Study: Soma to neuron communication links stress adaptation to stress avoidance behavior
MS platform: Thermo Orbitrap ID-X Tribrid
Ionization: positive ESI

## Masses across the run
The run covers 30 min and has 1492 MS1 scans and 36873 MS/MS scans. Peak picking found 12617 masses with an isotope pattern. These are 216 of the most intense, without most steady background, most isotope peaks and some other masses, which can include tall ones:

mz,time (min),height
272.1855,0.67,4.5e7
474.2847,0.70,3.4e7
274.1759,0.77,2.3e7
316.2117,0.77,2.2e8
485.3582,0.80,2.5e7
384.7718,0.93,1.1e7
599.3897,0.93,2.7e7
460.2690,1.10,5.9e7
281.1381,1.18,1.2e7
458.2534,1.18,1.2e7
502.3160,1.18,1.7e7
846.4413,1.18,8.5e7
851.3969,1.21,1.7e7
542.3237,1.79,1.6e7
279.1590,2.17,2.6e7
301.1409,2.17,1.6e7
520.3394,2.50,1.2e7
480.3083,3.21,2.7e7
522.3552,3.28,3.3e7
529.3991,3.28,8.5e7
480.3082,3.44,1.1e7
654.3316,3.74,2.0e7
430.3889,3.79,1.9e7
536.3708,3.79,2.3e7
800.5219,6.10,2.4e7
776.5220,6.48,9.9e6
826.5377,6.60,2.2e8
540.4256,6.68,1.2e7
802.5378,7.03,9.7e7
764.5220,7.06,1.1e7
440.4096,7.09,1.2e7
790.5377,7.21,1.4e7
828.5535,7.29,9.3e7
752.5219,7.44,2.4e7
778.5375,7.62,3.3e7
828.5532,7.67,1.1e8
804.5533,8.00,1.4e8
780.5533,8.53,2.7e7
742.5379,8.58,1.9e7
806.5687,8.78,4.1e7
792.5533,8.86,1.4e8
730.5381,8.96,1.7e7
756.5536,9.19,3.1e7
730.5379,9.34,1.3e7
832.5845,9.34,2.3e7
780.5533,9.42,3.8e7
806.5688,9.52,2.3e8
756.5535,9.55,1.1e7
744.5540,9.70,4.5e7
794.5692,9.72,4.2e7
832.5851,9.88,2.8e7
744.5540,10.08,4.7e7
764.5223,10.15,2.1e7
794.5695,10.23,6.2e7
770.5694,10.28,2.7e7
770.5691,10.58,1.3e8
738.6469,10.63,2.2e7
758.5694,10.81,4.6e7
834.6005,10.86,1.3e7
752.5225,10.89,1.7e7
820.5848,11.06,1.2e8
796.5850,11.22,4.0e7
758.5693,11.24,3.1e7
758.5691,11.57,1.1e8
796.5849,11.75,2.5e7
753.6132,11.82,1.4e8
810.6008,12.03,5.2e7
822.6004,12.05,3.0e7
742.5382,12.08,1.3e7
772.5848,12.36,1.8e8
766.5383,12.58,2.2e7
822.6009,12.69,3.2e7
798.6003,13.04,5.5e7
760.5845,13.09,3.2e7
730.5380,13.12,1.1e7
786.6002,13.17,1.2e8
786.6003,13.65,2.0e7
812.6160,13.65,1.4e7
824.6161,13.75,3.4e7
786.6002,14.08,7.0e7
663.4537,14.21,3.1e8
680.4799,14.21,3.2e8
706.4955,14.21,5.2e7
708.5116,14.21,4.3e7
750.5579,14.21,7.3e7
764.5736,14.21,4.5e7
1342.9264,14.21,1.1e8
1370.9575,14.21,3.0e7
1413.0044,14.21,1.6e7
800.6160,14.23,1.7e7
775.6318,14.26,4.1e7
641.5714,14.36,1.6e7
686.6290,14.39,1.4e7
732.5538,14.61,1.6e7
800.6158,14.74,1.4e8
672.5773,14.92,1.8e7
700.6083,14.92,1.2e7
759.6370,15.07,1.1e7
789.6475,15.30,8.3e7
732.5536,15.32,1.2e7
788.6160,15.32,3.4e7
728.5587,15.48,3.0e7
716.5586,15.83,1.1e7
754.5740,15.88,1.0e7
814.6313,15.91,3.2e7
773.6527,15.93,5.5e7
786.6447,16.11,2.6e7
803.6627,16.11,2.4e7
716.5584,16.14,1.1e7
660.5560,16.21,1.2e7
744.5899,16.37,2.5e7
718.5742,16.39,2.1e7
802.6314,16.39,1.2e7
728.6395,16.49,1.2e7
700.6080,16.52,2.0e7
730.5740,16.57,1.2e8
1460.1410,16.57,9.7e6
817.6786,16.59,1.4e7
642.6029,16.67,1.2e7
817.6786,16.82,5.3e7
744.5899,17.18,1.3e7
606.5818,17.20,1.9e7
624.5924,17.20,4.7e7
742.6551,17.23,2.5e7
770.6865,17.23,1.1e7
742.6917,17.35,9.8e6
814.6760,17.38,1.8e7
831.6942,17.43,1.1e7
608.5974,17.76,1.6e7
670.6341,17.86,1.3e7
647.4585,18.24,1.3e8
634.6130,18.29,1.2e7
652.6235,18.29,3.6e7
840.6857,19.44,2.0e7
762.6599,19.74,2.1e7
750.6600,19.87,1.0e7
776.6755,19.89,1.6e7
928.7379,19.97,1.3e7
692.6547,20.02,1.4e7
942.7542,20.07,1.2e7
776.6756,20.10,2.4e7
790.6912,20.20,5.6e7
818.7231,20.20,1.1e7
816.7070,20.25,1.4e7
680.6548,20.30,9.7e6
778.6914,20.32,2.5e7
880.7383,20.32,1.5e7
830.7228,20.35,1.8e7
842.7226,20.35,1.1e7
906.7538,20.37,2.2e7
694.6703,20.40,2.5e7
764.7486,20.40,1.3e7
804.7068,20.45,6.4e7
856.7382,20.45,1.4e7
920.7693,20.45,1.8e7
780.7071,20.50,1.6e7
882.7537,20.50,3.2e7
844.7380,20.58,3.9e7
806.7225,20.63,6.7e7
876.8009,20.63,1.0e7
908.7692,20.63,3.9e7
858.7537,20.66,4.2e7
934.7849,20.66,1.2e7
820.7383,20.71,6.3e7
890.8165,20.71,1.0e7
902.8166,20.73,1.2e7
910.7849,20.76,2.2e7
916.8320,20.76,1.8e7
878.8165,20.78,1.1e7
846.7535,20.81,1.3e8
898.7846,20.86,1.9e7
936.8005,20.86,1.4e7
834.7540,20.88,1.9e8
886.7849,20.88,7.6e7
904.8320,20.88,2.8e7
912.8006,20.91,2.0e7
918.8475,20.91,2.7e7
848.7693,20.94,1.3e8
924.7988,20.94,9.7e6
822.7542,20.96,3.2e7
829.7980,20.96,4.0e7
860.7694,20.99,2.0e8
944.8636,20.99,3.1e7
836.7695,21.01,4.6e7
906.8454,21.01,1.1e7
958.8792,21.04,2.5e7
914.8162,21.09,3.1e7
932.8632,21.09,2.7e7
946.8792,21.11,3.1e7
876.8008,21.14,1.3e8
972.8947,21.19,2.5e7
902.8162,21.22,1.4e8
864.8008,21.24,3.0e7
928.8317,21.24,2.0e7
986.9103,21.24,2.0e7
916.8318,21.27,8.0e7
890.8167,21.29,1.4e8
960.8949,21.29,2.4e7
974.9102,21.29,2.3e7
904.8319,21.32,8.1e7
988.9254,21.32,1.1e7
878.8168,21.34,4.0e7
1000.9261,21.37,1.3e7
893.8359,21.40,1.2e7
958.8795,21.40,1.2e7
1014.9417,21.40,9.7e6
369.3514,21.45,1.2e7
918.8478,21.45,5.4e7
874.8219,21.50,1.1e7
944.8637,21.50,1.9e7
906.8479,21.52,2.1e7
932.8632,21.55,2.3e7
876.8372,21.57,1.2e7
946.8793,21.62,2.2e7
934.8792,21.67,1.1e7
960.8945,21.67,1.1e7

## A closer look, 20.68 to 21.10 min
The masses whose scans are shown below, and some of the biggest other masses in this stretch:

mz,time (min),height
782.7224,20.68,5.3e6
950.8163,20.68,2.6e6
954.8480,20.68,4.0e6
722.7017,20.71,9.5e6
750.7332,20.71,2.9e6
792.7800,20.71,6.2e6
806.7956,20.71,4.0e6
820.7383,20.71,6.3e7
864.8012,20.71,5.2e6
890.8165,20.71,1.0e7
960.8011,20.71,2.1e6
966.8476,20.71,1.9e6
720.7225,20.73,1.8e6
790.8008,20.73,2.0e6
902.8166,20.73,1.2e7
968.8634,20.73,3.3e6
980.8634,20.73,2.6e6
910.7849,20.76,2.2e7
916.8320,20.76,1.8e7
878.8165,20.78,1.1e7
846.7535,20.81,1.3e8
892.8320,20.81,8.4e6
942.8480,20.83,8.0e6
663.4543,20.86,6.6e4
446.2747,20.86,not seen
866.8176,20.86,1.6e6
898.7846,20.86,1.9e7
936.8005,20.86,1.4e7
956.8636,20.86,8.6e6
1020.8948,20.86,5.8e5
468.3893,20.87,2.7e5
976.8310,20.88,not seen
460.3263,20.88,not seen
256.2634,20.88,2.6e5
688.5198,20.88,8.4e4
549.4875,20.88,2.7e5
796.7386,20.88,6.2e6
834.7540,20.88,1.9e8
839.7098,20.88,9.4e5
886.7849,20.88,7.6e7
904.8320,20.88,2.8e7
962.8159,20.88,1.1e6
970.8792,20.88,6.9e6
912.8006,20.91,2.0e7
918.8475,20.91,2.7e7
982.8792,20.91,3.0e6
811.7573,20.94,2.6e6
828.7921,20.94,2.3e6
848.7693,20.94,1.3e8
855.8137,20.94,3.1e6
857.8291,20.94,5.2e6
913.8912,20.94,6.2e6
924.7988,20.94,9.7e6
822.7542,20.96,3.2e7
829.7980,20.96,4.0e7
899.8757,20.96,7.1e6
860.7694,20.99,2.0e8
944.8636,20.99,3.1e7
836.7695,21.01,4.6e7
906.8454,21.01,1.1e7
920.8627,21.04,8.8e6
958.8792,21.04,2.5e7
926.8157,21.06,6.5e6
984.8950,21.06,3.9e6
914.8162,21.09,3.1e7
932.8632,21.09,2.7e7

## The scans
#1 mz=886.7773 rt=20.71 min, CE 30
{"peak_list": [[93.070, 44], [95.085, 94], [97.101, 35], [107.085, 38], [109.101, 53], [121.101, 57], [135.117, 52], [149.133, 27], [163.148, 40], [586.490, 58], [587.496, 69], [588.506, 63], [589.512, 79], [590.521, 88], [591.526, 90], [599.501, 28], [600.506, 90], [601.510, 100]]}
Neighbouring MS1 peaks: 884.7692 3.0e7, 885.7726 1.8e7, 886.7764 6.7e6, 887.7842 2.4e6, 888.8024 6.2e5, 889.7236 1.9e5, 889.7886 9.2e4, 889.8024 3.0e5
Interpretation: Best ion formula, uncertain: C56H102NO6+. The selected precursor is its M+2 isotope peak.

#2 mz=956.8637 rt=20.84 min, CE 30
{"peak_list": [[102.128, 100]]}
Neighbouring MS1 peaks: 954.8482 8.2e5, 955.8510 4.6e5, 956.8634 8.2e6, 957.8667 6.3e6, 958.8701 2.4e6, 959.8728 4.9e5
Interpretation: Best ion formula, uncertain: C61H114NO6+. Confidence 0.82.

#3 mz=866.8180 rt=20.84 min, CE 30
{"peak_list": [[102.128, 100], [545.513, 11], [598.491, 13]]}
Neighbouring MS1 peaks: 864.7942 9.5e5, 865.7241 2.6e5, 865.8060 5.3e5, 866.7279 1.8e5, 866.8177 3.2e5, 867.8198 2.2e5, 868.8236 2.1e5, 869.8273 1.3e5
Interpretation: Best ion formula, uncertain: C54H108NO6+. Confidence 0.52.
Fragment ions:
545.513: C33H69O5+

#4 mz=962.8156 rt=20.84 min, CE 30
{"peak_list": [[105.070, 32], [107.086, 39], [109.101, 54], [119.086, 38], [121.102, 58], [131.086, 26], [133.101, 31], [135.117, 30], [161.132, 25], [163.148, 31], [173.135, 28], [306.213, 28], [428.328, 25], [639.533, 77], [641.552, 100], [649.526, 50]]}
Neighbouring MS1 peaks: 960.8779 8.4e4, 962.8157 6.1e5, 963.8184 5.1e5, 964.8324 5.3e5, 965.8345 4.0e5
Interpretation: Composition C62H108NO6+; not identified further. Confidence 0.99. Likely class: Glycerolipids.
Fragment ions:
105.070: C8H9+
107.086: C8H11+
109.101: C8H13+
119.086: C9H11+
121.102: C9H13+
131.086: C10H11+
133.101: C10H13+
135.117: C10H15+
161.132: C12H17+
163.148: C12H19+
428.328: C28H44O3+•
639.533: C42H71O4+
641.552: C45H71NO+•
649.526: C39H71NO6+•

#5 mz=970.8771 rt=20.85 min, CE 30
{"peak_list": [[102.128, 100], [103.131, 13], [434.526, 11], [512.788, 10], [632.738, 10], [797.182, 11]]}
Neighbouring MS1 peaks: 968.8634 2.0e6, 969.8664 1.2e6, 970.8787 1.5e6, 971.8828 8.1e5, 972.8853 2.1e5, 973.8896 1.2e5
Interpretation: Best ion formula, uncertain: C62H116NO6+. A better scan would help confirm this. Confidence 0.87.

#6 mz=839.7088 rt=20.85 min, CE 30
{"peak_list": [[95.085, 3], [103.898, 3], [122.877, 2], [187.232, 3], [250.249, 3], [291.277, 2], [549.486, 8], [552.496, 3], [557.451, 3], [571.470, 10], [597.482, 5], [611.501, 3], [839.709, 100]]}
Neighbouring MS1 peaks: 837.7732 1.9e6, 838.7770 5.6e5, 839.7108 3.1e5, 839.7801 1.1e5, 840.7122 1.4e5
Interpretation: Best ion formula, uncertain: C52H96NaO6+. Confidence 0.62.
Fragment ions:
95.085: C7H11+
611.501: C38H68NaO4+
839.709: C52H96NaO6+ precursor

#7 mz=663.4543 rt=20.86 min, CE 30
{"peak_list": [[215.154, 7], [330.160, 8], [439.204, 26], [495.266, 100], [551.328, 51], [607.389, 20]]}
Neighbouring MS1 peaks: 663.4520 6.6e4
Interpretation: [M+H]+ of C42H63O4P, probably Tris(2,4-di-tert-butylphenyl)phosphate, CC(C)(C)c1ccc(OP(=O)(Oc2ccc(C(C)(C)C)cc2C(C)(C)C)Oc2ccc(C(C)(C)C)cc2C(C)(C)C)c(C(C)(C)C)c1. Confidence 0.80. Likely class: Organic phosphoric acids and derivatives.
Fragment ions:
439.204: C26H32O4P+
495.266: C30H40O4P+
551.328: C34H48O4P+
607.389: C38H56O4P+
Chance of each structure for C42H63O4P [M+H]+:
Tris(2,4-di-tert-butylphenyl)phosphate, CC(C)(C)c1ccc(OP(=O)(Oc2ccc(C(C)(C)C)cc2C(C)(C)C)Oc2ccc(C(C)(C)C)cc2C(C)(C)C)c(C(C)(C)C)c1, p=80%
tris(3,5-ditert-butylphenyl) phosphate, CC(C)(C)c1cc(OP(=O)(Oc2cc(C(C)(C)C)cc(C(C)(C)C)c2)Oc2cc(C(C)(C)C)cc(C(C)(C)C)c2)cc(C(C)(C)C)c1, p=4%
other, p=16%

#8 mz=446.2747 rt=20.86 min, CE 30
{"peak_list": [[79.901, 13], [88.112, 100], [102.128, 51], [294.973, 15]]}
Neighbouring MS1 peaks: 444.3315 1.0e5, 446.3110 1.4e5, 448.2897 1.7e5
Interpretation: Best ion formula, uncertain: C22H40NO8+. Confidence 0.52.
Fragment ions:
88.112: C5H14N+
102.128: C6H16N+

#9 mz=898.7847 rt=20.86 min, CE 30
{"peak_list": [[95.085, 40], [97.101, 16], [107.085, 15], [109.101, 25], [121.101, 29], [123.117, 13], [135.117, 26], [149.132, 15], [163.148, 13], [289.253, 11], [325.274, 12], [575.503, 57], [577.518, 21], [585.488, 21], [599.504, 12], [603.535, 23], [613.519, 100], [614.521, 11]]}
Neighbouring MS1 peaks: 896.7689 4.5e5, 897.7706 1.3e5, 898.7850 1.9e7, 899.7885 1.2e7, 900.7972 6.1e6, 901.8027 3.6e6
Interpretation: Lipid: TG 54:5 (C57H100O6, [M+NH4]+).
Fragment ions:
95.085: C7H11+
97.101: C7H13+
107.085: C8H11+
109.101: C8H13+
121.101: C9H13+
123.117: C9H15+
135.117: C10H15+
149.132: C11H17+
163.148: C12H19+
289.253: C20H33O+
575.503: C37H67O4+
577.518: C37H69O4+
585.488: C38H65O4+
599.504: C39H67O4+
603.535: C39H71O4+
613.519: C40H69O4+

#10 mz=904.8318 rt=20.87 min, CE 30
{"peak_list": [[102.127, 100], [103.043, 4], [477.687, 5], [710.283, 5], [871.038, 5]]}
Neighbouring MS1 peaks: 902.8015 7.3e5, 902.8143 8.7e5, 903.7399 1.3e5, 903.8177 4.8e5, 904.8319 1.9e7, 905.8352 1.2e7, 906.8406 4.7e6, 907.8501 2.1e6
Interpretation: Composition C57H110NO6+; not identified further. Confidence 0.95.

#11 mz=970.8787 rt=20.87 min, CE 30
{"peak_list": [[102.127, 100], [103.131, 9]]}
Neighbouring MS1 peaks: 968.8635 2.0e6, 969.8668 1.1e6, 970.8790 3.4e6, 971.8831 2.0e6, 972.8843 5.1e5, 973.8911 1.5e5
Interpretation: Best ion formula, uncertain: C62H116NO6+. Confidence 0.82.

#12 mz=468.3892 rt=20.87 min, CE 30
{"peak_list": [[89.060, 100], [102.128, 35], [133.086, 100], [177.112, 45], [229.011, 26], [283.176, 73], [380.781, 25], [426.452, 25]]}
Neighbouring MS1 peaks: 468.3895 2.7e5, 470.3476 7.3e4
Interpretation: Best ion formula, uncertain: C24H54NO7+. Confidence 0.77. Likely class: Organooxygen compounds.

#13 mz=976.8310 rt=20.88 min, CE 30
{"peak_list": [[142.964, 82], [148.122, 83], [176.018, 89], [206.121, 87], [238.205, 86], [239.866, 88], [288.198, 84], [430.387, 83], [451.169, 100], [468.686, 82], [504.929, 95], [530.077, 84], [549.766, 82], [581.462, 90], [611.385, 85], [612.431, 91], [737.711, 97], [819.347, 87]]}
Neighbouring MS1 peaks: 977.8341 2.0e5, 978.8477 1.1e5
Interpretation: Best ion formula, uncertain: C61H111NNaO6+. Another ion of the same compound would help confirm this. Much of the strong signal is not assigned to this ion.

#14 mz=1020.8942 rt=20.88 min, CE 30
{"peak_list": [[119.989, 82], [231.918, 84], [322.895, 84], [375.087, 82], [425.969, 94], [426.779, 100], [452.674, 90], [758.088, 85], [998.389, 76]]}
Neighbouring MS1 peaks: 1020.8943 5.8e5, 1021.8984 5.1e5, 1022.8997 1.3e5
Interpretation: Best ion formula, uncertain: C66H118NO6+. A better scan would help confirm this. Much of the strong signal is not assigned to this ion.

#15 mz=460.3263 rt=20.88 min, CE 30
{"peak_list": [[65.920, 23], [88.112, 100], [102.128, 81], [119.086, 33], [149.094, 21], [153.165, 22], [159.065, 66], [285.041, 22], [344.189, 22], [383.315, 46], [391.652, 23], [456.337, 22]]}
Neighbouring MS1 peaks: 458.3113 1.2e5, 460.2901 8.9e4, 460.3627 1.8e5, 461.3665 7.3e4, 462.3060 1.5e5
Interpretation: Low-mass fragments fit 119.086 C9H11+, 102.128 C6H16N+, 88.112 C5H14N+.

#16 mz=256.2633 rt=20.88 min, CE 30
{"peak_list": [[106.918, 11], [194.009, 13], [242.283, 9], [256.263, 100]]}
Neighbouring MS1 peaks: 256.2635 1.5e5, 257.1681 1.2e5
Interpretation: Best ion formula, uncertain: C16H34NO+.

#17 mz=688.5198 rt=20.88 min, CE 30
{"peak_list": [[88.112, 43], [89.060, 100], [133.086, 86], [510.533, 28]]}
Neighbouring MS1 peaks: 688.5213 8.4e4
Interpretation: Best ion formula, uncertain: C34H74NO12+. Confidence 0.82.
Fragment ions:
89.060: C4H9O2+
133.086: C6H13O3+

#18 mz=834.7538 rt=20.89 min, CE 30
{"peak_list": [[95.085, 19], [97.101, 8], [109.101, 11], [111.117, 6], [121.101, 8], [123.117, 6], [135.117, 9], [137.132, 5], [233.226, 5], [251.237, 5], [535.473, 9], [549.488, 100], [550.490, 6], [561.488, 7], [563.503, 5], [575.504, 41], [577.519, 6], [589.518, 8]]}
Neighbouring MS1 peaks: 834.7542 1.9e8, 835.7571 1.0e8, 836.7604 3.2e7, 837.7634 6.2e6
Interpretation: [M+NH4]+ of TG 49:2, C52H96O6 (rule-based lipid annotation).
Fragment ions:
95.085: C7H11+
97.101: C7H13+
109.101: C8H13+
111.117: C8H15+
121.101: C9H13+
123.117: C9H15+
135.117: C10H15+
137.132: C10H17+
233.226: C17H29+
251.237: C17H31O+
535.473: C34H63O4+
549.488: C35H65O4+
561.488: C36H65O4+
563.503: C36H67O4+
575.504: C37H67O4+
577.519: C37H69O4+
589.518: C38H69O4+

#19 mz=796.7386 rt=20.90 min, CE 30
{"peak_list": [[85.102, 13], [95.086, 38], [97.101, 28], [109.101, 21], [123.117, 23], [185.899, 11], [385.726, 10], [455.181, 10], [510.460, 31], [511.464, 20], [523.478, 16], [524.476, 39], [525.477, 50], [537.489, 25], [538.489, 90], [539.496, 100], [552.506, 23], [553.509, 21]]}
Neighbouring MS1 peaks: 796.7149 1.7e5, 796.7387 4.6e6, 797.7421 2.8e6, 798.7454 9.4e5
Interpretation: Composition C49H98NO6+; not identified further.

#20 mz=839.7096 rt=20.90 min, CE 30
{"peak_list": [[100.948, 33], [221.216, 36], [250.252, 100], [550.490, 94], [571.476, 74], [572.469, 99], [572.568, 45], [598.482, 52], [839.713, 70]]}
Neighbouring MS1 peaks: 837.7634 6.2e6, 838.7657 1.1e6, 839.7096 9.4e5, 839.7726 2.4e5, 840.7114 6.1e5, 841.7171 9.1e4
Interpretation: Elutes with scan 18, and together they fit one molecule, C52H96O6, as [M+NH4]+ there and [M+Na]+ here. That would make the ion C52H96NaO6+.

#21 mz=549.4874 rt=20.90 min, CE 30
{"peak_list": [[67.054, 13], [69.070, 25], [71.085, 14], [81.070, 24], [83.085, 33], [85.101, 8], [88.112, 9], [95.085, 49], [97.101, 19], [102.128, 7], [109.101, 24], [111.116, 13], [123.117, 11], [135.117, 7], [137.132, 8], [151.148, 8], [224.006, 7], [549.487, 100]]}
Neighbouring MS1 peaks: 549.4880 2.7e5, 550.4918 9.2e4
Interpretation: Appears at about the same time as scan 18, which has this ion among its fragments, so it may be a piece broken off in the ion source. Without that clue: C35H65O4+; most likely C35H66O5 as [M+H-H2O]+. No structure assigned. Confidence 0.93. Likely class: Glycerolipids.
Fragment ions:
67.054: C5H7+
69.070: C5H9+
71.085: C5H11+
81.070: C6H9+
83.085: C6H11+
85.101: C6H13+
95.085: C7H11+
97.101: C7H13+
109.101: C8H13+
111.116: C8H15+
123.117: C9H15+
135.117: C10H15+
137.132: C10H17+
151.148: C11H19+
549.487: C35H65O4+ precursor

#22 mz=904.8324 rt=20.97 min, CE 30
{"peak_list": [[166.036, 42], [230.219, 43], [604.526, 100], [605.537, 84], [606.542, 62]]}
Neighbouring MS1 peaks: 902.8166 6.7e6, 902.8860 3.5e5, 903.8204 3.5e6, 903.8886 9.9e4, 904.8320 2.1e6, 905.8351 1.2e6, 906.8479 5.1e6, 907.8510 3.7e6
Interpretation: Composition C57H110NO6+; not identified further.

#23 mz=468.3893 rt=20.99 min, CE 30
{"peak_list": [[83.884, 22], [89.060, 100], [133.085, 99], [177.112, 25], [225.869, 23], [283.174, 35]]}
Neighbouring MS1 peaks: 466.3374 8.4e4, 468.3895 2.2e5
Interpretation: C24H54NO7+; most likely C24H50O7 as [M+NH4]+. No structure assigned. Confidence 0.88. Likely class: Organooxygen compounds.
Chance of each structure for C24H50O7 [M+NH4]+:
Hexaethylene glycol monododecyl ether, CCCCCCCCCCCCOCCOCCOCCOCCOCCOCCO, p=15%
CCCCCCCCCCC(C)OCCOCCOCCOCCOCCOCCO (in silico), p=5%
CCCCCCCC(CCCC)OCCOCCOCCOCCOCCOCCO, p=4%
other, p=76%

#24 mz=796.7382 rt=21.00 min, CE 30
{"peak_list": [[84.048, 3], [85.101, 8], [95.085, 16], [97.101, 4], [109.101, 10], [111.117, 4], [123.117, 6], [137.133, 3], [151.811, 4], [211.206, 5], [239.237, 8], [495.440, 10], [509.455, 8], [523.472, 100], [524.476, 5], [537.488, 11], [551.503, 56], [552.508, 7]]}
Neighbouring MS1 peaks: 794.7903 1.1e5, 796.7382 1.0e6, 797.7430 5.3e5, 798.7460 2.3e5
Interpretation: Lipid: TG 46:0 (C49H94O6, [M+NH4]+). Sum composition; the individual chains are not resolved.
Fragment ions:
85.101: C6H13+
95.085: C7H11+
97.101: C7H13+
109.101: C8H13+
123.117: C9H15+
211.206: C14H27O+
239.237: C16H31O+
495.440: C31H59O4+
509.455: C32H61O4+
523.472: C33H63O4+
537.488: C34H65O4+
551.503: C35H67O4+

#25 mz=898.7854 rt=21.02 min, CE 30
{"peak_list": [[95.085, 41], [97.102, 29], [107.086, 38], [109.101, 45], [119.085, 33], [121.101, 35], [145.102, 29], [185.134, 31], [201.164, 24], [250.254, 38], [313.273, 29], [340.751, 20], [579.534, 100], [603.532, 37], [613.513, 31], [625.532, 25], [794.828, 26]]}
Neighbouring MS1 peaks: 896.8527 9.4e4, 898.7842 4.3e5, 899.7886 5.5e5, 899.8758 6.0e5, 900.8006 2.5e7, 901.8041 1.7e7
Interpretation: C57H104NO6+; most likely C57H100O6 as [M+NH4]+. No structure assigned. Confidence 1.00. Likely class: Glycerolipids.
Fragment ions:
95.085: C7H11+
97.102: C7H13+
107.086: C8H11+
109.101: C8H13+
119.085: C9H11+
121.101: C9H13+
145.102: C11H13+
313.273: C19H37O3+
579.534: C37H71O4+

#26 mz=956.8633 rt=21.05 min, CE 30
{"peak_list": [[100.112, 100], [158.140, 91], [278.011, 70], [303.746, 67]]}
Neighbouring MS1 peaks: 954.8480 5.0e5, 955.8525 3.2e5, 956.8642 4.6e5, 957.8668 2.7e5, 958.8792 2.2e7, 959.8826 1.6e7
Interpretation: Best ion formula, uncertain: C61H114NO6+.

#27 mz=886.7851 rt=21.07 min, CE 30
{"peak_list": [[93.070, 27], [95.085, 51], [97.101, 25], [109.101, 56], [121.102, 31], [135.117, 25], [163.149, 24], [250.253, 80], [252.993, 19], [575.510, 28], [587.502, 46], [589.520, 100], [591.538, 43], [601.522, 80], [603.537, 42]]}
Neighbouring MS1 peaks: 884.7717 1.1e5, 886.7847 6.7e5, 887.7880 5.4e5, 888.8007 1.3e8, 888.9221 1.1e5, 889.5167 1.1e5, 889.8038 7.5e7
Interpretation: Composition C56H104NO6+; not identified further. Confidence 1.00. Likely class: Glycerolipids.
Fragment ions:
93.070: C7H9+
95.085: C7H11+
97.101: C7H13+
109.101: C8H13+
121.102: C9H13+
135.117: C10H15+
163.149: C12H19+
250.253: C17H32N+
587.502: C38H67O4+

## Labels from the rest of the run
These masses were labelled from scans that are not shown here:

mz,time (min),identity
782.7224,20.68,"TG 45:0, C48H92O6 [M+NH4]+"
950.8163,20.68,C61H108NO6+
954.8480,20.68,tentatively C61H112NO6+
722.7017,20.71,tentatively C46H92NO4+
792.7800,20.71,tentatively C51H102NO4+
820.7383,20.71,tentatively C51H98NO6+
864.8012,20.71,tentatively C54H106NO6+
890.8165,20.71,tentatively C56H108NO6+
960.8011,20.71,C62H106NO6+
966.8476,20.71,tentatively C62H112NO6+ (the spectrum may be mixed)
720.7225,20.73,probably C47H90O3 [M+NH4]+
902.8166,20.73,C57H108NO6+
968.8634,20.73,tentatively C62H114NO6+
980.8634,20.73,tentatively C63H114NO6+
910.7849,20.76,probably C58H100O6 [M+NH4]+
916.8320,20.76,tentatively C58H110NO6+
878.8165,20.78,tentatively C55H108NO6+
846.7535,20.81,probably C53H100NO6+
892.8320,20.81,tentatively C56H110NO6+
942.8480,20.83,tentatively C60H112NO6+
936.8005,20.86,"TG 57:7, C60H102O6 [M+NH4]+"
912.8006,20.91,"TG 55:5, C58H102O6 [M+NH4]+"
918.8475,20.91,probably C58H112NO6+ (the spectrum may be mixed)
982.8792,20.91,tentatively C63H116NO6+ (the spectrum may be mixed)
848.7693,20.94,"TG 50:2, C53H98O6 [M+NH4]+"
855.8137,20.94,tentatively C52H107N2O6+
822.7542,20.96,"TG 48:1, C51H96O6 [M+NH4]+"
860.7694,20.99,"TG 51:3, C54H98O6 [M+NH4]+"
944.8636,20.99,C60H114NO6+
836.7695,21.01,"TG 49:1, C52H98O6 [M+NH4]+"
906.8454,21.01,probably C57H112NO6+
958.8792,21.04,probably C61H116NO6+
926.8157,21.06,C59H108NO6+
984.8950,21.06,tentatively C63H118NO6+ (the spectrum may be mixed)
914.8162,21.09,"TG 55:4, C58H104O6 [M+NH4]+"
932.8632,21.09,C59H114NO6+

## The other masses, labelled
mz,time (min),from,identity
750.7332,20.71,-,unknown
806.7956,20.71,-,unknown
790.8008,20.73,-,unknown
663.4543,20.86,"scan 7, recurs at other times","likely Tris(2,4-di-tert-butylphenyl)phosphate, C42H63O4P [M+H]+, usually a lab contaminant (perhaps background, or a peak's tail)"
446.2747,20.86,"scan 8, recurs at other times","tentatively C22H40NO8+ (not in the survey scan, so doubtful) (perhaps background, or a peak's tail)"
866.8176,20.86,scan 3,tentatively C54H108NO6+
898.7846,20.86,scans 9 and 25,"TG 54:5, C57H100O6 [M+NH4]+"
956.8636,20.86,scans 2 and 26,tentatively C61H114NO6+
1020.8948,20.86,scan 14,tentatively C66H118NO6+ (the spectrum may be mixed)
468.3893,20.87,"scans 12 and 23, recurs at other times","probably C24H50O7 [M+NH4]+ (perhaps background, or a peak's tail)"
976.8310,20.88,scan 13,"tentatively C61H111NNaO6+ (the spectrum may be mixed) (not in the survey scan, so doubtful)"
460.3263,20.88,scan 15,unknown
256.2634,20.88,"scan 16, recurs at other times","tentatively C16H34NO+ (perhaps background, or a peak's tail)"
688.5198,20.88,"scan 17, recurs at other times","tentatively C34H74NO12+ (perhaps background, or a peak's tail)"
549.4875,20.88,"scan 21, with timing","C35H65O4+, probably an in-source fragment of the molecule that gives 834.7540 (TG 49:2)"
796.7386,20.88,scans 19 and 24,"TG 46:0, C49H94O6 [M+NH4]+"
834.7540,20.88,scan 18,"TG 49:2, C52H96O6 [M+NH4]+"
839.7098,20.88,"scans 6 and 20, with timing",probably [M+Na]+ of the molecule that gives 834.7540 (TG 49:2)
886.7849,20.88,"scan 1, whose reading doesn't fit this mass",unknown
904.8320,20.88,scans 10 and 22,C57H110NO6+
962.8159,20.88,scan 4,C62H108NO6+
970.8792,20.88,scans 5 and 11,tentatively C62H116NO6+
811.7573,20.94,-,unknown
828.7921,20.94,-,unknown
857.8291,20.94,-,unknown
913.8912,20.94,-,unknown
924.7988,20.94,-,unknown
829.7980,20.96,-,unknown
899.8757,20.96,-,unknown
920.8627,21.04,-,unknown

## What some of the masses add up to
- At 20.88 min, 3 masses probably come from one molecule, TG 49:2 (C52H96O6): 834.7540 [M+NH4]+, 839.7098 [M+Na]+ and 549.4875 fragment.